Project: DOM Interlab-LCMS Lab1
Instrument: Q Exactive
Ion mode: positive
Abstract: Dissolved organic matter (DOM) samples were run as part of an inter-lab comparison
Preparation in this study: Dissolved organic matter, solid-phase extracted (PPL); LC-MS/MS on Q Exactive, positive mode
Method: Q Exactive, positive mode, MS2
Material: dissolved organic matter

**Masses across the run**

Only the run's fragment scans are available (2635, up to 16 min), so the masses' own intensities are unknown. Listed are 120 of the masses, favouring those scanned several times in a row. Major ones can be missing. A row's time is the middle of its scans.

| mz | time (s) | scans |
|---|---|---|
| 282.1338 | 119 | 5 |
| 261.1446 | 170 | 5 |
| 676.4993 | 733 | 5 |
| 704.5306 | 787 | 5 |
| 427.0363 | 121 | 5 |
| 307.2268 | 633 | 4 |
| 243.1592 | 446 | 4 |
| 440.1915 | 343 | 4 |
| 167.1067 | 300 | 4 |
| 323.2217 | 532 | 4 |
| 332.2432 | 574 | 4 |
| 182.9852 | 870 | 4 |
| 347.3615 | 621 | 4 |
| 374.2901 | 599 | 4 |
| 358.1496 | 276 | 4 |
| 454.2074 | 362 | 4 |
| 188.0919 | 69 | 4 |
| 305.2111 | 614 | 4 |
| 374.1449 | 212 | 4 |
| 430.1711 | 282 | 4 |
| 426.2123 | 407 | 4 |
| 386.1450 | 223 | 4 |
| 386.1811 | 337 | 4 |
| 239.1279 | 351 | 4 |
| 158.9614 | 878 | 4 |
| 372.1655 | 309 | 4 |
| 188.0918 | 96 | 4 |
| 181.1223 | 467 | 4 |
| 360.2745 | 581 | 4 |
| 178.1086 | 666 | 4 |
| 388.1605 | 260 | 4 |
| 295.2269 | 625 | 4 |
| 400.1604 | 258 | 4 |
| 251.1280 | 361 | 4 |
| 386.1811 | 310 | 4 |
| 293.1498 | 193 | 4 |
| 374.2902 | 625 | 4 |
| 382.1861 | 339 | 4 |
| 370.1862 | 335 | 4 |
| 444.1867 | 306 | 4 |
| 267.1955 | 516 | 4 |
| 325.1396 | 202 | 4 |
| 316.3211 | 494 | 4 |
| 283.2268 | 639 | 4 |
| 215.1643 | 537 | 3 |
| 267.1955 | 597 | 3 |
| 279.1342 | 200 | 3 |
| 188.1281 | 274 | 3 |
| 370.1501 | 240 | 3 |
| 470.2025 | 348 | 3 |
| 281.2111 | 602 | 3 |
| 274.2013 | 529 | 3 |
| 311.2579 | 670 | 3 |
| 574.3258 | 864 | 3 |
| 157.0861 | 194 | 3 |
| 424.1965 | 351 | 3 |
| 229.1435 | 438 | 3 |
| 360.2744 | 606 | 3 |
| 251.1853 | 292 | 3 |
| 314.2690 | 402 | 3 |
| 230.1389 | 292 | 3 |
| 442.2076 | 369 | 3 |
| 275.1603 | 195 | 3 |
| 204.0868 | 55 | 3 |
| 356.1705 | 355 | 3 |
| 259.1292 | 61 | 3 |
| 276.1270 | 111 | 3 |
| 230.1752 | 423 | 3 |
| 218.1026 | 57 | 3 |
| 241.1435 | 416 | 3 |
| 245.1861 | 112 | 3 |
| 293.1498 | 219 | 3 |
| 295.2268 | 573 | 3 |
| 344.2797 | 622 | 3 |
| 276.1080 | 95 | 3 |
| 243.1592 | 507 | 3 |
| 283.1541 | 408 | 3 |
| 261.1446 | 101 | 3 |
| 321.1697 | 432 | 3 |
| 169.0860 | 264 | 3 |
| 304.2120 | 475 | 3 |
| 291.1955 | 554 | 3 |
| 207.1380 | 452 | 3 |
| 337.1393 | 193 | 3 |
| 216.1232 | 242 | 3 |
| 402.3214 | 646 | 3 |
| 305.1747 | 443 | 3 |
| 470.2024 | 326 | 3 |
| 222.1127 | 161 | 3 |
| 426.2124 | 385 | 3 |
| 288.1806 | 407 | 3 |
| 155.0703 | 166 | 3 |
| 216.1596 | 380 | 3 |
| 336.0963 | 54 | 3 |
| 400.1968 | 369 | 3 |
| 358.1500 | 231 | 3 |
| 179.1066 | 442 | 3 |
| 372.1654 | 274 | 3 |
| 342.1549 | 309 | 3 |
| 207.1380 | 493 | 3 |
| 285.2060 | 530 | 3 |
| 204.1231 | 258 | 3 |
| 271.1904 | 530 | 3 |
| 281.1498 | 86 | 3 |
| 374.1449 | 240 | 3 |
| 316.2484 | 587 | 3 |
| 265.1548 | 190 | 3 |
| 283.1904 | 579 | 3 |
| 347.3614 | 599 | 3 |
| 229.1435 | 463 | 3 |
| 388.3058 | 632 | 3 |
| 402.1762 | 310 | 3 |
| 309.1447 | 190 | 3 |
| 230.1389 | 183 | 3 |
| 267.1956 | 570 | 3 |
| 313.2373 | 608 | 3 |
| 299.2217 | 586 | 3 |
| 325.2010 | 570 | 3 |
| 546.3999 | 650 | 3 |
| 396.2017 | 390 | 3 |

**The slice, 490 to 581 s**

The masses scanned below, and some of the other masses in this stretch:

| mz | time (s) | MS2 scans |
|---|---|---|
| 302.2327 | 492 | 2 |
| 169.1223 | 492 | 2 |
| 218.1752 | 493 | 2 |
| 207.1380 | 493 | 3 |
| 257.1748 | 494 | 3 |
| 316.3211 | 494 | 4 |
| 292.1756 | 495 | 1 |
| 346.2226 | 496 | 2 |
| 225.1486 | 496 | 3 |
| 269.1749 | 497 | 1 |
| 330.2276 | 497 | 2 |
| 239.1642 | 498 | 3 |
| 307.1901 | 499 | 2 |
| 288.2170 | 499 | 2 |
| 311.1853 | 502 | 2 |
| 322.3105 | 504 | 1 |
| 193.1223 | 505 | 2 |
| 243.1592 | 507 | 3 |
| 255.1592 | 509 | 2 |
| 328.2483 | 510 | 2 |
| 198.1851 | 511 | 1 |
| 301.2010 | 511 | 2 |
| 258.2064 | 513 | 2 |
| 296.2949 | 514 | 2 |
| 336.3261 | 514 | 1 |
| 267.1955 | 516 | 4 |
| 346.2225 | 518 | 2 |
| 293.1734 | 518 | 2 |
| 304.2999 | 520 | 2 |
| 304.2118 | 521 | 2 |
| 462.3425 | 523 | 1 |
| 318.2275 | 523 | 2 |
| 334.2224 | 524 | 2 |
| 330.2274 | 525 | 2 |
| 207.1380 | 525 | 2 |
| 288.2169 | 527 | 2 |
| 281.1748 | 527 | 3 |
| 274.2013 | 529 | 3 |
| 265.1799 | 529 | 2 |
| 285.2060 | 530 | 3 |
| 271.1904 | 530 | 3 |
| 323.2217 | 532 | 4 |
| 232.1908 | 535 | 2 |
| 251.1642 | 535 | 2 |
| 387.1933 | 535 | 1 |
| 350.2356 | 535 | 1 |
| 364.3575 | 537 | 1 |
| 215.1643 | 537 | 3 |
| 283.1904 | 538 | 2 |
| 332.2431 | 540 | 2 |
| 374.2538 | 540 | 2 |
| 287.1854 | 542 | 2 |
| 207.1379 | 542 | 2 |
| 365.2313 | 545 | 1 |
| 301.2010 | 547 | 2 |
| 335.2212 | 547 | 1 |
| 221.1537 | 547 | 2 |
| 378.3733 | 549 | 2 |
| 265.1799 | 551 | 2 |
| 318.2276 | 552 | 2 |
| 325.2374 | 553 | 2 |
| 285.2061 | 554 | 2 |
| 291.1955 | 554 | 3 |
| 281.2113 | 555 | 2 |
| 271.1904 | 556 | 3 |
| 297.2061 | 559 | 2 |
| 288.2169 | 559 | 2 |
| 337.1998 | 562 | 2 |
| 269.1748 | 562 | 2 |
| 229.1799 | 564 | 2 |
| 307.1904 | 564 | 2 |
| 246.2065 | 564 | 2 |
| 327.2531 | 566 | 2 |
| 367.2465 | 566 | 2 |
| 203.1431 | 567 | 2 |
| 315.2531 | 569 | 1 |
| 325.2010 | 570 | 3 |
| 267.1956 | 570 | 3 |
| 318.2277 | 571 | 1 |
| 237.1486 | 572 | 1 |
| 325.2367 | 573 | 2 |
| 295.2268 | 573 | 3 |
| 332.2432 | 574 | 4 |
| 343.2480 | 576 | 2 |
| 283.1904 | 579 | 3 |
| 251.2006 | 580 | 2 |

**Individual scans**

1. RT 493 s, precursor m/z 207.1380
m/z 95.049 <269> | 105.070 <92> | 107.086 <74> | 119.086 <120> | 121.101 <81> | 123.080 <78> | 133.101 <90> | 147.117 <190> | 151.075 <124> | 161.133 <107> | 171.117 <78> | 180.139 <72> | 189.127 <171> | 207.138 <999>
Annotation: Composition C13H19O2+; not identified further. Confidence 1.00.
Annotated peaks: 95.049 C6H7O+ (C7H12O lost); 105.070 C8H9+ (C5H10O2 lost); 107.086 C8H11+ (C5H8O2 lost); 119.086 C9H11+ (C4H8O2 lost); 123.080 C8H11O+ (C5H8O lost); 133.101 C10H13+ (C3H6O2 lost); 147.117 C11H15+ (C2H4O2 lost); 151.075 C9H11O2+ (C4H8 lost); 161.133 C12H17+ (CH2O2 lost); 171.117 C13H15+ (2 H2O lost); 189.127 C13H17O+ (H2O lost); 207.138 precursor

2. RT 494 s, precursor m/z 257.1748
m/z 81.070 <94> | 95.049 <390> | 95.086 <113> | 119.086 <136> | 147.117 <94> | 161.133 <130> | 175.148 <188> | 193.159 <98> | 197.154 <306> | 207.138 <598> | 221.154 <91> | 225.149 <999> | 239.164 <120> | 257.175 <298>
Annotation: Composition C14H25O4+; not identified further. Confidence 1.00.
Annotated peaks: 81.070 C6H9+ (C8H16O4 lost); 95.049 C6H7O+ (C8H18O3 lost); 95.086 C7H11+ (C7H14O4 lost); 119.086 C9H11+; 147.117 C11H15+; 161.133 C12H17+; 175.148 C13H19+; 193.159 C13H21O+ (CH2O2 + H2O lost); 197.154 C12H21O2+ (C2H4O2 lost); 207.138 C13H19O2+; 221.154 C14H21O2+ (2 H2O lost); 225.149 C13H21O3+ (CH4O lost); 239.164 C14H23O3+ (H2O lost); 257.175 precursor

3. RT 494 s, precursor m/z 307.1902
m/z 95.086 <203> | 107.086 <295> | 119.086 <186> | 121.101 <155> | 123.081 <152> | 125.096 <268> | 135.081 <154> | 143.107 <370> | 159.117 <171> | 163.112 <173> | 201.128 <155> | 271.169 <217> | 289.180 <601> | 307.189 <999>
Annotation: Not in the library, but it fragments like parthenolide (C=C1C(=O)OC2C1CCC(C)=CCCC1(C)OC21) offset by +58.0419 = +C3H6O. 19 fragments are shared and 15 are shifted. That gives C18H26O4 ([M+H]+). The scaffold is a hypothesis.
Annotated peaks: 95.086 C7H11+; 107.086 C8H11+; 119.086 C9H11+ (C9H16O4 lost); 123.081 C8H11O+ (C10H16O3 lost); 125.096 C8H13O+ (C10H14O3 lost); 159.117 C12H15+ (C6H12O4 lost); 163.112 C11H15O+ (C7H12O3 lost); 201.128 C14H17O+ (C4H10O3 lost); 271.169 C18H23O2+ (2 H2O lost); 289.180 C18H25O3+ (H2O lost); 307.189 precursor

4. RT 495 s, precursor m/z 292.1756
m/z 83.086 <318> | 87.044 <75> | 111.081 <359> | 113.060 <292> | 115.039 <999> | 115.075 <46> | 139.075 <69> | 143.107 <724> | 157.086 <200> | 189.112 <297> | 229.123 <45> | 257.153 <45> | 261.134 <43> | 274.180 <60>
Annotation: Likely formula C13H22O6 ([M+NH4]+, ion C13H26NO6+). Confidence 0.89.
Annotated peaks: 83.086 C6H11+; 87.044 C4H7O2+; 111.081 C7H11O+ (C6H15NO5 lost); 113.060 C6H9O2+ (C7H17NO4 lost); 115.039 C5H7O3+ (C8H19NO3 lost); 115.075 C6H11O2+ (C7H15NO4 lost); 139.075 C8H11O2+; 143.107 C8H15O2+ (C5H11NO4 lost); 157.086 C8H13O3+ (C5H13NO3 lost); 189.112 C9H17O4+ (C4H9NO2 lost); 261.134 C12H21O6+ (CH5N lost)

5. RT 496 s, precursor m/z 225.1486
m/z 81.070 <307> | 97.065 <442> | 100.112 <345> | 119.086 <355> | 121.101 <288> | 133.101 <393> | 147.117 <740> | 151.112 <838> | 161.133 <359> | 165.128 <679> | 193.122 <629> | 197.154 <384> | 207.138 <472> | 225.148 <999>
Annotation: Composition C13H21O3+; not identified further. Confidence 1.00.
Possible structures for C13H20O3 [M+H]+ (probability): 0.19 Methyl jasmonate, CCC=CCC1C(=O)CCC1CC(=O)OC; 0.81 none of these
Annotated peaks: 81.070 C6H9+ (C7H12O3 lost); 97.065 C6H9O+ (C7H12O2 lost); 119.086 C9H11+ (C4H10O3 lost); 133.101 C10H13+ (C3H8O3 lost); 147.117 C11H15+ (C2H6O3 lost); 151.112 C10H15O+ (C3H6O2 lost); 161.133 C12H17+ (CH2O2 + H2O lost); 165.128 C11H17O+ (C2H4O2 lost); 193.122 C12H17O2+ (CH4O lost); 197.154 C12H21O2+ (CO lost); 207.138 C13H19O2+ (H2O lost); 225.148 precursor

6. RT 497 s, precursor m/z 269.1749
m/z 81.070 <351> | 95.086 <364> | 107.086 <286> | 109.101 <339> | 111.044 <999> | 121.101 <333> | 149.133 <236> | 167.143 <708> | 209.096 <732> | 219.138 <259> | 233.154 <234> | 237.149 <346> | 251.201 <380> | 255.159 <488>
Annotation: Composition C15H25O4+; not identified further. Confidence 1.00.
Annotated peaks: 81.070 C6H9+ (C9H16O4 lost); 95.086 C7H11+ (C8H14O4 lost); 107.086 C8H11+ (C7H14O4 lost); 109.101 C8H13+ (C7H12O4 lost); 111.044 C6H7O2+ (C9H18O2 lost); 149.133 C11H17+ (C4H8O4 lost); 167.143 C11H19O+ (C4H6O3 lost); 219.138 C14H19O2+; 233.154 C15H21O2+ (2 H2O lost); 237.149 C14H21O3+ (CH4O lost); 255.159 C14H23O4+ (CH2 lost)

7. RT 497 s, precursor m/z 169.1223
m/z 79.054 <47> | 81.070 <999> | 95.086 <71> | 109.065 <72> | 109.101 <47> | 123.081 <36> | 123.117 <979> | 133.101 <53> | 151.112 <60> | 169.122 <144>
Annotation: Composition C10H17O2+; not identified further. Possibly formed in the source. Confidence 1.00.
Annotated peaks: 79.054 C6H7+ (C4H10O2 lost); 81.070 C6H9+ (C4H8O2 lost); 95.086 C7H11+ (C3H6O2 lost); 109.065 C7H9O+ (C3H8O lost); 109.101 C8H13+ (C2H4O2 lost); 123.117 C9H15+ (CH2O2 lost); 133.101 C10H13+ (2 H2O lost); 151.112 C10H15O+ (H2O lost); 169.122 precursor

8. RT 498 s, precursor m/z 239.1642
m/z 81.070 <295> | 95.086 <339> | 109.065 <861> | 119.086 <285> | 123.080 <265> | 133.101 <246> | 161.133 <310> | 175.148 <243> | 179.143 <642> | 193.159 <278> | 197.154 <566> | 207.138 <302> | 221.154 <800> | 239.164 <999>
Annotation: Composition C14H23O3+; not identified further. Confidence 0.99.
Annotated peaks: 81.070 C6H9+ (C8H14O3 lost); 95.086 C7H11+ (C7H12O3 lost); 109.065 C7H9O+ (C7H14O2 lost); 119.086 C9H11+ (C5H12O3 lost); 123.080 C8H11O+ (C6H12O2 lost); 133.101 C10H13+ (C4H10O3 lost); 161.133 C12H17+ (C2H6O3 lost); 175.148 C13H19+ (CH2O2 + H2O lost); 179.143 C12H19O+ (C2H4O2 lost); 193.159 C13H21O+ (CH2O2 lost); 197.154 C12H21O2+ (C2H2O lost); 207.138 C13H19O2+ (CH4O lost); 221.154 C14H21O2+ (H2O lost); 239.164 precursor

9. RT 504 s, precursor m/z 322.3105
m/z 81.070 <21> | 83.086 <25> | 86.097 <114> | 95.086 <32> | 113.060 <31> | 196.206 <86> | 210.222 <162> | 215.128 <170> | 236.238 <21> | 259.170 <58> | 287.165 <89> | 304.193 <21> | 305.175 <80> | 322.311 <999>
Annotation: Ion formula probably C21H40NO+. A better scan would help confirm this. Confidence 0.81.
Annotated peaks: 81.070 C6H9+; 83.086 C6H11+; 86.097 C5H12N+; 95.086 C7H11+; 196.206 C13H26N+ (C8H14O lost); 210.222 C14H28N+ (C7H12O lost); 236.238 C16H30N+ (C5H10O lost); 322.311 precursor

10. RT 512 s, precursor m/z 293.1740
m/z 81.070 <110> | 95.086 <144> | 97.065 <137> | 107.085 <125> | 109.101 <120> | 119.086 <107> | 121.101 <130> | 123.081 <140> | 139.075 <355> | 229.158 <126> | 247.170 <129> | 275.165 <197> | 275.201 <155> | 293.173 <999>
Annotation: Composition C17H25O4+; not identified further. A better scan would help confirm this. Confidence 0.97.
Annotated peaks: 81.070 C6H9+; 95.086 C7H11+ (C10H14O4 lost); 97.065 C6H9O+ (C11H16O3 lost); 107.085 C8H11+ (C9H14O4 lost); 109.101 C8H13+ (C9H12O4 lost); 119.086 C9H11+ (C8H14O4 lost); 123.081 C8H11O+ (C9H14O3 lost); 139.075 C8H11O2+ (C9H14O2 lost); 229.158 C16H21O+ (CH2O2 + H2O lost); 247.170 C16H23O2+ (CH2O2 lost); 275.165 C17H23O3+ (H2O lost); 293.173 precursor

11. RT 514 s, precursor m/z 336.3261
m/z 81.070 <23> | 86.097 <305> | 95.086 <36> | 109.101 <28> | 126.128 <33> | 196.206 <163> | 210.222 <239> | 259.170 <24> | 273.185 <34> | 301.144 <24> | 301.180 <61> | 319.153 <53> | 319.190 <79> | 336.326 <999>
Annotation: Likely formula C22H41NO ([M+H]+, ion C22H42NO+). Confidence 0.82.
Annotated peaks: 81.070 C6H9+; 86.097 C5H12N+; 95.086 C7H11+; 109.101 C8H13+; 126.128 C8H16N+; 196.206 C13H26N+ (C9H16O lost); 210.222 C14H28N+ (C8H14O lost); 336.326 precursor

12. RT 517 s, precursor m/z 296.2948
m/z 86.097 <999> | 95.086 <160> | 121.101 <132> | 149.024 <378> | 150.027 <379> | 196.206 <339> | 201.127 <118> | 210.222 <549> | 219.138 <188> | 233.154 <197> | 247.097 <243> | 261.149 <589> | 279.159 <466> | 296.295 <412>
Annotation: Ion formula probably C19H38NO+.

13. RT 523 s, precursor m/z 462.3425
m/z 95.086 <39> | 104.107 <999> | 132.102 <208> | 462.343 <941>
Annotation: [M+H]+ of C24H47NO7; a weak lead is LDGCC 14:0, CCCCCCCCCCCCCC(=O)OCC(O)COC(OCC[N+](C)(C)C)C(=O)[O-] or something close to it. Confidence 0.65.
Possible structures for C24H47NO7 [M+H]+ (probability): 0.43 LDGCC 14:0, CCCCCCCCCCCCCC(=O)OCC(O)COC(OCC[N+](C)(C)C)C(=O)[O-]; 0.57 none of these
Annotated peaks: 104.107 C5H14NO+; 132.102 C6H14NO2+; 462.343 precursor

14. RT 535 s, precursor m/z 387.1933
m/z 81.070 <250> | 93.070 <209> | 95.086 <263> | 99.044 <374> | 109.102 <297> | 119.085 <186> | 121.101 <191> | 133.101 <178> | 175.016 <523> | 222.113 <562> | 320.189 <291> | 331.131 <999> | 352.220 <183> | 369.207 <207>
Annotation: Losses from the precursor: C4H8 to 331.131. Small ions: 133.101 C10H13+, 119.085 C9H11+, 109.102 C8H13+, 99.044 C5H7O2+, 95.086 C7H11+, 93.070 C7H9+, 81.070 C6H9+. No confident formula. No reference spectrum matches.

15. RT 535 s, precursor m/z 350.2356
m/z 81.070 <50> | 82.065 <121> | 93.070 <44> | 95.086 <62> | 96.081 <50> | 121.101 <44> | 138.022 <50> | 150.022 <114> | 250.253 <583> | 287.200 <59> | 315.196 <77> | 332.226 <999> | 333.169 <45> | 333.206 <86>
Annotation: Likely formula C17H35NO4S ([M+H]+, ion C17H36NO4S+). Confidence 0.87.
Annotated peaks: 81.070 C6H9+; 82.065 C5H8N+; 93.070 C7H9+; 95.086 C7H11+; 96.081 C6H10N+; 138.022 C3H8NO3S+; 150.022 C4H8NO3S+; 250.253 C17H32N+; 332.226 C17H34NO3S+ (H2O lost)

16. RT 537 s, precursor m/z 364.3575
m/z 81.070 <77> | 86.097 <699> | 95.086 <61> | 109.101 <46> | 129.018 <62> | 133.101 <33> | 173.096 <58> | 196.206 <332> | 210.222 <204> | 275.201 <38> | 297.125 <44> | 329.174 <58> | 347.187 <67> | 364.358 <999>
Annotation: Ion formula probably C24H46NO+. Confidence 0.84.
Annotated peaks: 81.070 C6H9+; 86.097 C5H12N+; 95.086 C7H11+; 109.101 C8H13+; 133.101 C10H13+; 196.206 C13H26N+ (C11H20O lost); 210.222 C14H28N+ (C10H18O lost); 364.358 precursor

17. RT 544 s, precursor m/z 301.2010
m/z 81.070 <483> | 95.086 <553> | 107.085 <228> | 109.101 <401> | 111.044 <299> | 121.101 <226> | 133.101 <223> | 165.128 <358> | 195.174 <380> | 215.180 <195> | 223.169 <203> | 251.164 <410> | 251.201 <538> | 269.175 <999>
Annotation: Likely formula C16H28O5 ([M+H]+, ion C16H29O5+). Confidence 0.87.
Annotated peaks: 81.070 C6H9+; 95.086 C7H11+; 107.085 C8H11+ (C8H18O5 lost); 109.101 C8H13+ (C8H16O5 lost); 111.044 C6H7O2+ (C10H22O3 lost); 133.101 C10H13+; 165.128 C11H17O+ (C5H12O4 lost); 195.174 C13H23O+ (C3H6O4 lost); 223.169 C14H23O2+ (C2H6O3 lost); 251.164 C15H23O3+; 269.175 C15H25O4+ (CH4O lost)

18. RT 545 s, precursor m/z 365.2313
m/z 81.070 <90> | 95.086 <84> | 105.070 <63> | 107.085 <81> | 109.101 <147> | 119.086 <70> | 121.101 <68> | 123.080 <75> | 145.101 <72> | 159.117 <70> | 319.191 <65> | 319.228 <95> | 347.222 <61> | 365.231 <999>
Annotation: Tentative formulas, best first: C21H33O5+ 0.87. Assuming C21H33O5+: assigned ions: 347.222 C21H31O4+, 319.228 C20H31O3+, 319.191 C19H27O4+, 159.117 C12H15+, 145.101 C11H13+, 123.080 C8H11O+, 119.086 C9H11+, 109.101 C8H13+, 107.085 C8H11+, 105.070 C8H9+, 95.086 C7H11+, 81.070 C6H9+. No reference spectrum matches.

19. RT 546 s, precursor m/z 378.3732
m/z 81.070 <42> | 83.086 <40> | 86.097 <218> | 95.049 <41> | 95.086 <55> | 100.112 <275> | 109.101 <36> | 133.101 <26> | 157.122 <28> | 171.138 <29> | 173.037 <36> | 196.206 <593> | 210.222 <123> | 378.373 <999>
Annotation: Ion formula probably C25H48NO+. Confidence 0.90.
Annotated peaks: 81.070 C6H9+; 83.086 C6H11+; 86.097 C5H12N+; 95.049 C6H7O+; 95.086 C7H11+; 100.112 C6H14N+; 109.101 C8H13+; 133.101 C10H13+; 196.206 C13H26N+ (C12H22O lost); 210.222 C14H28N+ (C11H20O lost); 378.373 precursor

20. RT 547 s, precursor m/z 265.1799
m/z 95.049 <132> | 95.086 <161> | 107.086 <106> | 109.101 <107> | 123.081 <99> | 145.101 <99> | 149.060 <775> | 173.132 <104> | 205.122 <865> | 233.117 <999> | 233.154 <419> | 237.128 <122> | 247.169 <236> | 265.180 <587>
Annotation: Likely formula C16H24O3 ([M+H]+, ion C16H25O3+). Confidence 0.84.
Annotated peaks: 95.049 C6H7O+ (C10H18O2 lost); 95.086 C7H11+ (C9H14O3 lost); 107.086 C8H11+ (C8H14O3 lost); 109.101 C8H13+ (C8H12O3 lost); 123.081 C8H11O+ (C8H14O2 lost); 145.101 C11H13+ (C5H12O3 lost); 149.060 C9H9O2+ (C7H16O lost); 173.132 C13H17+ (C3H8O3 lost); 205.122 C13H17O2+ (C3H8O lost); 233.154 C15H21O2+ (CH4O lost); 247.169 C16H23O2+ (H2O lost); 265.180 precursor

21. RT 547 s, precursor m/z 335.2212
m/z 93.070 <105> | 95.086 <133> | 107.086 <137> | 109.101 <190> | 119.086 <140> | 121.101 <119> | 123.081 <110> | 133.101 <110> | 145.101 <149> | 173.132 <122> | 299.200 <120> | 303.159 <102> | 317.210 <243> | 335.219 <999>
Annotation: Losses from the precursor: H2O to 317.210, 2 H2O to 299.200. Small ions: 173.132 C13H17+, 145.101 C11H13+, 123.081 C8H11O+, 119.086 C9H11+, 109.101 C8H13+, 107.086 C8H11+, 95.086 C7H11+, 93.070 C7H9+. No confident formula. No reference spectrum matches.

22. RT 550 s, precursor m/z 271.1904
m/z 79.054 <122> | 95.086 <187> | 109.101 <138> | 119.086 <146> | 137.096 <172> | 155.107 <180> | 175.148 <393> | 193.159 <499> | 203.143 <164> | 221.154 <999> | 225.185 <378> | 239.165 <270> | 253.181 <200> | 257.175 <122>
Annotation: A weak lead: FA 14:2;O2 methyl ester, C15H26O4, [M+H]+. Confidence 0.52.
Annotated peaks: 79.054 C6H7+ (C9H20O4 lost); 95.086 C7H11+ (C8H16O4 lost); 109.101 C8H13+ (C7H14O4 lost); 119.086 C9H11+; 137.096 C9H13O+ (C6H14O3 lost); 155.107 C9H15O2+ (C6H12O2 lost); 175.148 C13H19+; 193.159 C13H21O+ (C2H6O3 lost); 203.143 C14H19O+; 221.154 C14H21O2+; 225.185 C14H25O2+ (CH2O2 lost); 239.165 C14H23O3+ (CH4O lost); 253.181 C15H25O3+ (H2O lost); 257.175 C14H25O4+ (CH2 lost)

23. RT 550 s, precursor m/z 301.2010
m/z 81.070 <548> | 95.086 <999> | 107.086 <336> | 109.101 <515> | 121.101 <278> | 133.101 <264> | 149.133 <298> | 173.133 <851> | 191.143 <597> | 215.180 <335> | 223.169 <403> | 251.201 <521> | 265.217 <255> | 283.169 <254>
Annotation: Likely formula C16H28O5 ([M+H]+, ion C16H29O5+). Confidence 0.88.
Annotated peaks: 81.070 C6H9+; 95.086 C7H11+; 107.086 C8H11+ (C8H18O5 lost); 109.101 C8H13+ (C8H16O5 lost); 133.101 C10H13+; 149.133 C11H17+ (C5H12O5 lost); 173.133 C13H17+; 191.143 C13H19O+; 223.169 C14H23O2+ (C2H6O3 lost)

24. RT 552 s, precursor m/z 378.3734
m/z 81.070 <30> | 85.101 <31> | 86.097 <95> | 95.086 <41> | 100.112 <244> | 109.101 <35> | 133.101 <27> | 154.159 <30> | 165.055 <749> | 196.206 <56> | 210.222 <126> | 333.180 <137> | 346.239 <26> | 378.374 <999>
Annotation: Composition C25H48NO+; not identified further. A better scan would help confirm this.

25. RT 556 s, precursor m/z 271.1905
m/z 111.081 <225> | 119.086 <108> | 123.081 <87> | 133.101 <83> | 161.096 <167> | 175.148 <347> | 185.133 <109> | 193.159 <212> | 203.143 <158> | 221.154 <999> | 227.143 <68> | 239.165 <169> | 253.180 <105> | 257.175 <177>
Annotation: A weak lead: FA 14:2;O2 methyl ester, C15H26O4, [M+H]+. Confidence 0.52.
Annotated peaks: 111.081 C7H11O+ (C8H16O3 lost); 119.086 C9H11+; 123.081 C8H11O+ (C7H16O3 lost); 133.101 C10H13+; 175.148 C13H19+; 185.133 C14H17+; 193.159 C13H21O+ (C2H6O3 lost); 203.143 C14H19O+; 221.154 C14H21O2+; 239.165 C14H23O3+ (CH4O lost); 253.180 C15H25O3+ (H2O lost); 257.175 C14H25O4+ (CH2 lost)

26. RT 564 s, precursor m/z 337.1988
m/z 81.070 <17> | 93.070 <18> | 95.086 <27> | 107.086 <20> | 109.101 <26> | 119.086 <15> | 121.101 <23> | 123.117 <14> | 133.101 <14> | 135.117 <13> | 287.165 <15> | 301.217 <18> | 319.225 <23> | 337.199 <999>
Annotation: Ion formula probably C17H30NaO5+. Confidence 0.61.
Annotated peaks: 81.070 C6H9+; 93.070 C7H9+; 95.086 C7H11+; 107.086 C8H11+; 109.101 C8H13+; 119.086 C9H11+; 123.117 C9H15+; 133.101 C10H13+; 135.117 C10H15+; 337.199 precursor

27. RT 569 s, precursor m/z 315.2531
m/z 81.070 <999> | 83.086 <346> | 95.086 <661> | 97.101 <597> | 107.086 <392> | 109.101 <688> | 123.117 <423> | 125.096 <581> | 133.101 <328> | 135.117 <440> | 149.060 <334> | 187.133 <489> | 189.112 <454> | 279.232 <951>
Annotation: Composition C18H35O4+; not identified further. Confidence 1.00.
Annotated peaks: 81.070 C6H9+; 83.086 C6H11+; 95.086 C7H11+; 97.101 C7H13+; 107.086 C8H11+; 109.101 C8H13+; 123.117 C9H15+ (C9H20O4 lost); 125.096 C8H13O+ (C10H22O3 lost); 133.101 C10H13+; 135.117 C10H15+; 187.133 C10H19O3+ (C8H16O lost); 189.112 C9H17O4+ (C9H18 lost); 279.232 C18H31O2+ (2 H2O lost)

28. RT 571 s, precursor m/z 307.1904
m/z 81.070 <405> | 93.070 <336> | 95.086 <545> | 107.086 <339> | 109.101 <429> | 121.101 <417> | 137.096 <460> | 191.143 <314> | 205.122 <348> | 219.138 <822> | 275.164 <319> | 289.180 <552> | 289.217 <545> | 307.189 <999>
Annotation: Composition C18H27O4+; not identified further. Possibly formed in the source. Confidence 0.99.
Annotated peaks: 81.070 C6H9+; 93.070 C7H9+; 95.086 C7H11+; 107.086 C8H11+; 109.101 C8H13+ (C10H14O4 lost); 137.096 C9H13O+ (C9H14O3 lost); 191.143 C13H19O+ (C5H8O3 lost); 205.122 C13H17O2+ (C5H10O2 lost); 219.138 C14H19O2+ (C4H8O2 lost); 275.164 C17H23O3+ (CH4O lost); 289.180 C18H25O3+ (H2O lost); 307.189 precursor

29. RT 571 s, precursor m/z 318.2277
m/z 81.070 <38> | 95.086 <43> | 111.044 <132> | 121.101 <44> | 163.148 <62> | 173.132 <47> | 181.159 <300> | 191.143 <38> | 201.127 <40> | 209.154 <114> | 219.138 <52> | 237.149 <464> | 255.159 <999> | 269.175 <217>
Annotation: Composition C16H32NO5+; not identified further. Confidence 0.99.
Annotated peaks: 95.086 C7H11+; 111.044 C6H7O2+; 163.148 C12H19+; 173.132 C13H17+; 181.159 C12H21O+ (C4H11NO4 lost); 209.154 C13H21O2+; 219.138 C14H19O2+; 237.149 C14H21O3+; 255.159 C14H23O4+; 269.175 C15H25O4+

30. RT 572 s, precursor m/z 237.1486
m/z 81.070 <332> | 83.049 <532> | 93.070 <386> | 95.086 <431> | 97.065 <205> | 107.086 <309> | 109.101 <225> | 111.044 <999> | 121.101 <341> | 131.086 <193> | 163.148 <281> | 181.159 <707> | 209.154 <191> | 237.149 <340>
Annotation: Composition C14H21O3+; not identified further. Confidence 1.00.
Annotated peaks: 81.070 C6H9+ (C8H12O3 lost); 83.049 C5H7O+ (C9H14O2 lost); 93.070 C7H9+ (C7H12O3 lost); 95.086 C7H11+ (C7H10O3 lost); 97.065 C6H9O+ (C8H12O2 lost); 107.086 C8H11+ (C6H10O3 lost); 109.101 C8H13+ (C6H8O3 lost); 111.044 C6H7O2+ (C8H14O lost); 131.086 C10H11+ (C4H10O3 lost); 163.148 C12H19+ (C2H2O3 lost); 181.159 C12H21O+ (C2O2 lost); 209.154 C13H21O2+ (CO lost); 237.149 precursor

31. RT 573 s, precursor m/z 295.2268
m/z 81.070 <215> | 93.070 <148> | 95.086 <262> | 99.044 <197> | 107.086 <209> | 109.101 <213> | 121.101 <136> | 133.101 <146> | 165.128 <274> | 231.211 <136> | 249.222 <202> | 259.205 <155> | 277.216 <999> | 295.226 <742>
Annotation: Composition C18H31O3+; not identified further. Confidence 1.00.
Annotated peaks: 81.070 C6H9+; 93.070 C7H9+; 95.086 C7H11+; 99.044 C5H7O2+ (C13H24O lost); 107.086 C8H11+ (C10H20O3 lost); 109.101 C8H13+ (C10H18O3 lost); 133.101 C10H13+ (C8H18O3 lost); 165.128 C11H17O+ (C7H14O2 lost); 231.211 C17H27+ (CH2O2 + H2O lost); 249.222 C17H29O+ (CH2O2 lost); 259.205 C18H27O+ (2 H2O lost); 277.216 C18H29O2+ (H2O lost); 295.226 precursor

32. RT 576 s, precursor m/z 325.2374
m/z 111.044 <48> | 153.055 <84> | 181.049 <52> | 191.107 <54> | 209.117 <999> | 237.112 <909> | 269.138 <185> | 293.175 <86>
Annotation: Likely formula C19H32O4 ([M+H]+, ion C19H33O4+). Some main peaks are unassigned, so the spectrum may be mixed.

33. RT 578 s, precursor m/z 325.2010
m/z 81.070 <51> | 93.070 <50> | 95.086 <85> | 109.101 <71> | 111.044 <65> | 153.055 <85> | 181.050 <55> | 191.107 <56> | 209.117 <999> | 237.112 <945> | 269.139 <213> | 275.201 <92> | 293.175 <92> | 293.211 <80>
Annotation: Likely formula C18H28O5 ([M+H]+, ion C18H29O5+). Confidence 0.80.
Annotated peaks: 81.070 C6H9+; 93.070 C7H9+; 95.086 C7H11+; 109.101 C8H13+; 111.044 C6H7O2+; 153.055 C8H9O3+ (C10H20O2 lost); 181.050 C9H9O4+ (C9H20O lost); 191.107 C12H15O2+ (C6H14O3 lost); 209.117 C12H17O3+ (C6H12O2 lost); 237.112 C13H17O4+ (C5H12O lost); 269.139 C14H21O5+ (C4H8 lost); 293.175 C17H25O4+ (CH4O lost)

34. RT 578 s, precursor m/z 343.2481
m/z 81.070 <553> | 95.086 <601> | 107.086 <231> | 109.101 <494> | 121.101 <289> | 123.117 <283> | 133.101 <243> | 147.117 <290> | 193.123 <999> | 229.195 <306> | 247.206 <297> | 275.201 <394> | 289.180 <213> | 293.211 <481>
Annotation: Likely formula C19H34O5 ([M+H]+, ion C19H35O5+). Confidence 0.82.
Annotated peaks: 81.070 C6H9+; 95.086 C7H11+; 107.086 C8H11+; 109.101 C8H13+; 123.117 C9H15+; 133.101 C10H13+; 147.117 C11H15+; 229.195 C17H25+; 247.206 C17H27O+; 275.201 C18H27O2+; 293.211 C18H29O3+

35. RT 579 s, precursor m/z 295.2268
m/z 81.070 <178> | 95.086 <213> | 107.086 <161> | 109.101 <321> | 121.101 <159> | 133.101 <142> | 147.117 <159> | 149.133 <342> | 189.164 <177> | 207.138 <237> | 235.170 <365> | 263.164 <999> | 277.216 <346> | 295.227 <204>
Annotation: Composition C18H31O3+; not identified further. Confidence 1.00.
Annotated peaks: 81.070 C6H9+; 95.086 C7H11+; 107.086 C8H11+ (C10H20O3 lost); 109.101 C8H13+ (C10H18O3 lost); 133.101 C10H13+ (C8H18O3 lost); 147.117 C11H15+ (C7H16O3 lost); 149.133 C11H17+ (C7H14O3 lost); 189.164 C14H21+ (C4H10O3 lost); 207.138 C13H19O2+ (C5H12O lost); 235.170 C15H23O2+ (C3H8O lost); 277.216 C18H29O2+ (H2O lost); 295.227 precursor

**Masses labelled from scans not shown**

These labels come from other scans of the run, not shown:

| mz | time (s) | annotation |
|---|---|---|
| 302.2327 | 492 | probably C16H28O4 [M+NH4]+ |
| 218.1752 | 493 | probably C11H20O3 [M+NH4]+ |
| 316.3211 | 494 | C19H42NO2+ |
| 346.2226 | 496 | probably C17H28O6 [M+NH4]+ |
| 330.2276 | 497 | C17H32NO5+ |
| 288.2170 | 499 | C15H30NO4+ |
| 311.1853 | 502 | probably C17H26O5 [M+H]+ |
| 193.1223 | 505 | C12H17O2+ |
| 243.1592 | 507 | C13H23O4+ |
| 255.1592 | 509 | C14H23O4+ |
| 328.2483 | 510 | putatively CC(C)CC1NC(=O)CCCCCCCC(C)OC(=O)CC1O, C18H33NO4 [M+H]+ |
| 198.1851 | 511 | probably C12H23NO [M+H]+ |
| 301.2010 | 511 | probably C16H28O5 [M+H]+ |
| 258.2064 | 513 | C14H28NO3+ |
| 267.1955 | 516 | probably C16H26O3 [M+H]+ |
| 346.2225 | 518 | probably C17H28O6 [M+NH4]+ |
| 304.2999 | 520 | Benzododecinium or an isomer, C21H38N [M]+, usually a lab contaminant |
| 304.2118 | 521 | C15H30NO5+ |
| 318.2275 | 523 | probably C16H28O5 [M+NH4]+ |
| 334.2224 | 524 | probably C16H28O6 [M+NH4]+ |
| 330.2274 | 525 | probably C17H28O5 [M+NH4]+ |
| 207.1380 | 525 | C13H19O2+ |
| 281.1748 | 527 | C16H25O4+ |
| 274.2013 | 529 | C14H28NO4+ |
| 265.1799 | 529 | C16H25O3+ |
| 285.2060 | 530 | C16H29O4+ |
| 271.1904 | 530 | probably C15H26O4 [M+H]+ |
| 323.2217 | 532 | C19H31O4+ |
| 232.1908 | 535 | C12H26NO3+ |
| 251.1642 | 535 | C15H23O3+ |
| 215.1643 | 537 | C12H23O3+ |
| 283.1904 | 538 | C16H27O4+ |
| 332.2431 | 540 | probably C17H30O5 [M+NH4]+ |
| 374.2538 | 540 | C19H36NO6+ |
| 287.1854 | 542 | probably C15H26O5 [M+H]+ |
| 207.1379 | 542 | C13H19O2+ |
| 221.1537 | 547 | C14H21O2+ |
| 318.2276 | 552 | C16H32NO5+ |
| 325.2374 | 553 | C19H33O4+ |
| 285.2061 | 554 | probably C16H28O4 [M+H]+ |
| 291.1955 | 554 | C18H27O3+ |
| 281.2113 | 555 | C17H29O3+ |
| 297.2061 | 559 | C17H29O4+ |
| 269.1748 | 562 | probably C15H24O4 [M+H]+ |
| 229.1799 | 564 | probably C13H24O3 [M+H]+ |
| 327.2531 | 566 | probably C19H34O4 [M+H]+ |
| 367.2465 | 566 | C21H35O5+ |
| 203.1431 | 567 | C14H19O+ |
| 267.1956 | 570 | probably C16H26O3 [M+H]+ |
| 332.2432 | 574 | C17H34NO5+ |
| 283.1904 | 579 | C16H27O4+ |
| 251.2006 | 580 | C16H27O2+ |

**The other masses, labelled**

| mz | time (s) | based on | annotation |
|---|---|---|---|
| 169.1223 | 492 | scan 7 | C10H17O2+ |
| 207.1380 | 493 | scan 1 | C13H19O2+ |
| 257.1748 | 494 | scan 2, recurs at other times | C14H25O4+ (perhaps background, or a peak's tail) |
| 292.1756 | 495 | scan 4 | probably C13H22O6 [M+NH4]+ |
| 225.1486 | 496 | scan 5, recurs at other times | C13H21O3+ (perhaps background, or a peak's tail) |
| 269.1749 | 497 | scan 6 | C15H25O4+ |
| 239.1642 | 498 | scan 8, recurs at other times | C14H23O3+ (perhaps background, or a peak's tail) |
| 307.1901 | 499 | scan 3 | probably C18H26O4 [M+H]+ |
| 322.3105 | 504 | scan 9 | tentatively C21H40NO+ |
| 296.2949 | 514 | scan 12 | tentatively C19H38NO+ |
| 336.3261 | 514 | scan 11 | probably C22H41NO [M+H]+ |
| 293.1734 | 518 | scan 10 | probably C17H25O4+ |
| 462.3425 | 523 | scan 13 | tentatively LDGCC 14:0 or an isomer, C24H47NO7 [M+H]+ |
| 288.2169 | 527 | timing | probably [M+NH4]+ of the molecule that gives 271.1904 (C15H26O4) |
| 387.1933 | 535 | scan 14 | unknown |
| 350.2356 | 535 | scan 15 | probably C17H35NO4S [M+H]+ |
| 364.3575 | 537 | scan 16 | tentatively C24H46NO+ |
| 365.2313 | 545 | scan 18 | unknown |
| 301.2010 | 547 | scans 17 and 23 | probably C16H28O5 [M+H]+ |
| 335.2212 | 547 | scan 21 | unknown |
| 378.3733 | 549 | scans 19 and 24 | tentatively C25H48NO+ |
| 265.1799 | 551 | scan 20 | probably C16H24O3 [M+H]+ |
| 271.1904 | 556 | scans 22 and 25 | tentatively FA 14:2;O2 methyl ester, C15H26O4 [M+H]+ |
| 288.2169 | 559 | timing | probably [M+NH4]+ of the molecule that gives 271.1904 (tentatively FA 14:2;O2 methyl ester) |
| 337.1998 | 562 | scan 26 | tentatively C17H30NaO5+ |
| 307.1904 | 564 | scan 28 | C18H27O4+ |
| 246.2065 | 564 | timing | probably [M+NH4]+ of the molecule that gives 229.1799 (C13H24O3) |
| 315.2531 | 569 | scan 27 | C18H35O4+ |
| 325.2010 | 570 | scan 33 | probably C18H28O5 [M+H]+ |
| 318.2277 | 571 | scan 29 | C16H32NO5+ |
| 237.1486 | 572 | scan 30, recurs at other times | C14H21O3+ (perhaps background, or a peak's tail) |
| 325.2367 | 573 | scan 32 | probably C19H32O4 [M+H]+ (the spectrum may be mixed) |
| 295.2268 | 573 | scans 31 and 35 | C18H31O3+ |
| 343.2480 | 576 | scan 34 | probably C19H34O5 [M+H]+ |

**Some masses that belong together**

- At 530 s, 2 masses probably come from one molecule, C15H26O4: 271.1904 [M+H]+ and 288.2169 [M+NH4]+.
- At 556 s, 2 masses probably come from one molecule, tentatively FA 14:2;O2 methyl ester (C15H26O4): 271.1904 [M+H]+ and 288.2169 [M+NH4]+.
- At 564 s, 2 masses probably come from one molecule, C13H24O3: 229.1799 [M+H]+ and 246.2065 [M+NH4]+.